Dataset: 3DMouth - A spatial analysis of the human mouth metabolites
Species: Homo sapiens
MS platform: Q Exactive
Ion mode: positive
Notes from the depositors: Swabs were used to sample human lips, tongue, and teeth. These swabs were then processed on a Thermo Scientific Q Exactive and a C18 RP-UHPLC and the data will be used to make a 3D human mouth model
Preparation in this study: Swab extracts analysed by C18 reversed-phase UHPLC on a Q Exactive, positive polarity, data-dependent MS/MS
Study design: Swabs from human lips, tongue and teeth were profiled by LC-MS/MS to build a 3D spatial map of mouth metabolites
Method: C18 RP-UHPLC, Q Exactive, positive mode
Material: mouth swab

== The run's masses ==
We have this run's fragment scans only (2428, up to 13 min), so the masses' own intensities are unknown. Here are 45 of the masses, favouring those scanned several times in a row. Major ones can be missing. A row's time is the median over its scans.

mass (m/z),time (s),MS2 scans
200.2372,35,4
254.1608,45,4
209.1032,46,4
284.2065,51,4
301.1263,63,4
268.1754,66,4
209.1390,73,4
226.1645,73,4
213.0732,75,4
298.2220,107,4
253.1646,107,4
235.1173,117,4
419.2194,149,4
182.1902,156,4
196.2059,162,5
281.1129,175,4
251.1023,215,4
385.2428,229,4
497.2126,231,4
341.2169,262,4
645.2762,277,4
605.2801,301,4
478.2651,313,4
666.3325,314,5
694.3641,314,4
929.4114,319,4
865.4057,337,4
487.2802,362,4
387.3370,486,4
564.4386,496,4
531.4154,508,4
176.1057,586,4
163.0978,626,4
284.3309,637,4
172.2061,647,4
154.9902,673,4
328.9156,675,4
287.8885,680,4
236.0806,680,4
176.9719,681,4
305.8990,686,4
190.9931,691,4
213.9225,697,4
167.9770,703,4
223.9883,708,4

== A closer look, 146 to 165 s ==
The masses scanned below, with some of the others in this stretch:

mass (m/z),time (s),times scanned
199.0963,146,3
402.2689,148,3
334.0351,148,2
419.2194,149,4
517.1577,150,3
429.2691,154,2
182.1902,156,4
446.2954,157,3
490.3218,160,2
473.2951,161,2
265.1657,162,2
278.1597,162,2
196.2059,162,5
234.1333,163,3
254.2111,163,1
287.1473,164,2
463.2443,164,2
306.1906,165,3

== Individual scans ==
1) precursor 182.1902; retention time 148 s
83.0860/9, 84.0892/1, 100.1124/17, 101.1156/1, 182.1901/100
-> Ion formula C12H24N+; adduct and structure open.
Fragment ions:
83.0860: C6H11+ (C6H13N lost)
100.1124: C6H14N+ (C6H10 lost)
182.1901: C12H24N+ (precursor)

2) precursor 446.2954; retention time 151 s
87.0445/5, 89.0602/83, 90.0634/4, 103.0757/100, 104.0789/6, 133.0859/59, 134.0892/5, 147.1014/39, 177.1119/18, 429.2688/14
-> C19H44NO10+; most likely C19H40O10 as [M+NH4]+. No structure assigned.
Structure candidates for C19H40O10 [M+NH4]+, most likely first:
0.50 nonaethylene glycol monomethyl ether, COCCOCCOCCOCCOCCOCCOCCOCCOCCO
0.50 other
Fragment ions:
87.0445: C4H7O2+
89.0602: C4H9O2+
103.0757: C5H11O2+
147.1014: C7H15O3+
177.1119: C8H17O4+
429.2688: C19H41O10+ (NH3 lost)

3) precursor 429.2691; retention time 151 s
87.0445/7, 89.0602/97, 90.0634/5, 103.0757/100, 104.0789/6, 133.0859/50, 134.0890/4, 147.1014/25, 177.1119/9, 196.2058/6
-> Comes out with scan 2, and the two masses fit one molecule, C19H40O10, as [M+NH4]+ there and [M+H]+ here. [M+H]+ of C19H40O10, probably nonaethylene glycol monomethyl ether, COCCOCCOCCOCCOCCOCCOCCOCCOCCO. Class: Organooxygen compounds.
Structure candidates for C19H40O10 [M+H]+, most likely first:
0.76 nonaethylene glycol monomethyl ether, COCCOCCOCCOCCOCCOCCOCCOCCOCCO
0.24 other
Fragment ions:
87.0445: C4H7O2+
89.0602: C4H9O2+
103.0757: C5H11O2+ (*CCOCCOC)
147.1014: C7H15O3+ (*CCOCCOCCOC)
177.1119: C8H17O4+

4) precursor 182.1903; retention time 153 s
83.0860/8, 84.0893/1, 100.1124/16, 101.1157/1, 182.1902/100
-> Ion formula C12H24N+; adduct and structure open. Class: Organonitrogen compounds.
Fragment ions:
83.0860: C6H11+ (C6H13N lost)
100.1124: C6H14N+ (C6H10 lost)
182.1902: C12H24N+ (precursor)

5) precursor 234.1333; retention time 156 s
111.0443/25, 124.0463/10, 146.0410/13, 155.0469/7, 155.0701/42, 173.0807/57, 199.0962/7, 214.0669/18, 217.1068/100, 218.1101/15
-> Ion formula C10H20NO5+; adduct and structure open.
Fragment ions:
111.0443: C6H7O2+
173.0807: C8H13O4+ (C2H7NO lost)
199.0962: C10H15O4+ (H2O + NH3 lost)
217.1068: C10H17O5+ (NH3 lost)

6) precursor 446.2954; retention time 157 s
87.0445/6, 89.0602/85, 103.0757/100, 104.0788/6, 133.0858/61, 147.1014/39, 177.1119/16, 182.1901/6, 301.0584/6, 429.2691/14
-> Appears at about the same time as scan 3, and the two masses fit one molecule, C19H40O10, as [M+H]+ there and [M+NH4]+ here. The ion is then C19H44NO10+.
Structure candidates for C19H40O10 [M+NH4]+, most likely first:
0.50 nonaethylene glycol monomethyl ether, COCCOCCOCCOCCOCCOCCOCCOCCOCCO
0.50 other
Fragment ions:
87.0445: C4H7O2+
89.0602: C4H9O2+
103.0757: C5H11O2+
147.1014: C7H15O3+
177.1119: C8H17O4+
182.1901: C12H24N+
429.2691: C19H41O10+ (NH3 lost)

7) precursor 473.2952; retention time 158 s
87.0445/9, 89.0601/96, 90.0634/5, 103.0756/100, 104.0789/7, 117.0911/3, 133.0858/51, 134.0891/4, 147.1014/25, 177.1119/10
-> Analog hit: undecaethylene glycol | OCCOCCOCCOCCOCCOCCOCCOCCOCCOCCOCCO | [M+H]+ | delta -30.0106 | -CH2O. That gives C21H44O11 ([M+H]+). The scaffold is a hypothesis.
Fragment ions:
87.0445: C4H7O2+
89.0601: C4H9O2+
103.0756: C5H11O2+
117.0911: C6H13O2+
147.1014: C7H15O3+
177.1119: C8H17O4+

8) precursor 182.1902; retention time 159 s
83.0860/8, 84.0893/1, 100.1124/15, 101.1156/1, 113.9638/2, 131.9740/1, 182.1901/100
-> Ion formula C12H24N+; adduct and structure open. Class: Organonitrogen compounds.
Fragment ions:
83.0860: C6H11+ (C6H13N lost)
100.1124: C6H14N+ (C6H10 lost)
182.1901: C12H24N+ (precursor)

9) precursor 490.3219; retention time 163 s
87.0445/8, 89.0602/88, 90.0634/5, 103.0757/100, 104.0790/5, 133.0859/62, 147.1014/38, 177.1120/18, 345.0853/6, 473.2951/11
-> Elutes with scan 7, and together they fit one molecule, C21H44O11, as [M+H]+ there and [M+NH4]+ here. [M+NH4]+ of C21H44O11, probably COCCOCCOCCOCCOCCOCCOCCOCCOCCOCCO. Class: Organooxygen compounds.
Structure candidates for C21H44O11 [M+NH4]+, most likely first:
0.75 COCCOCCOCCOCCOCCOCCOCCOCCOCCOCCO
0.25 other
Fragment ions:
87.0445: C4H7O2+
89.0602: C4H9O2+
103.0757: C5H11O2+ (*CCOCCOC)
147.1014: C7H15O3+ (*CCOCCOCCOC)
177.1120: C8H17O4+
473.2951: C21H45O11+ (NH3 lost)

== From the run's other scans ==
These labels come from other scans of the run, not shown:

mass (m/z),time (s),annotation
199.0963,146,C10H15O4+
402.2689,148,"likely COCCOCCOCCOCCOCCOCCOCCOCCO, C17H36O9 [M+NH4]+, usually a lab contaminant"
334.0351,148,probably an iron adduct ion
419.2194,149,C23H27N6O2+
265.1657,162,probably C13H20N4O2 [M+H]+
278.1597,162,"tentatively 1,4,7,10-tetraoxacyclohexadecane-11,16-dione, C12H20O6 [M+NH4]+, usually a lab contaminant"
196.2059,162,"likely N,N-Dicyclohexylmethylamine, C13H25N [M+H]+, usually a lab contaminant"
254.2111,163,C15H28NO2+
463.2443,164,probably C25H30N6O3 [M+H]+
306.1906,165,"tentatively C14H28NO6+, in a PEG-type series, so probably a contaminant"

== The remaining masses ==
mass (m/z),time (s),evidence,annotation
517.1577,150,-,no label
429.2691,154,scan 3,"likely nonaethylene glycol monomethyl ether, C19H40O10 [M+H]+, usually a lab contaminant"
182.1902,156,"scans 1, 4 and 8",C12H24N+
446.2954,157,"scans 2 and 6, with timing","probably [M+NH4]+ of the molecule that gives 429.2691 (likely nonaethylene glycol monomethyl ether), usually a lab contaminant"
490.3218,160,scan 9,"likely COCCOCCOCCOCCOCCOCCOCCOCCOCCOCCO, C21H44O11 [M+NH4]+, usually a lab contaminant"
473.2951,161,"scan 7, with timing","probably [M+H]+ of the molecule that gives 490.3218 (likely COCCOCCOCCOCCOCCOCCOCCOCCOCCOCCO), usually a lab contaminant"
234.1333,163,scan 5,"C10H20NO5+, in a PEG-type series, so probably a contaminant"
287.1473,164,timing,probably [M+Na]+ of the molecule that gives 265.1657 (C13H20N4O2)

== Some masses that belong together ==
- At 154 s, 2 masses probably come from one molecule, likely nonaethylene glycol monomethyl ether (C19H40O10), usually a lab contaminant: 429.2691 [M+H]+ and 446.2954 [M+NH4]+.
- At 160 s, 2 masses probably come from one molecule, likely COCCOCCOCCOCCOCCOCCOCCOCCOCCOCCO (C21H44O11), usually a lab contaminant: 490.3218 [M+NH4]+ and 473.2951 [M+H]+.
- At 162 s, 2 masses probably come from one molecule, C13H20N4O2: 265.1657 [M+H]+ and 287.1473 [M+Na]+.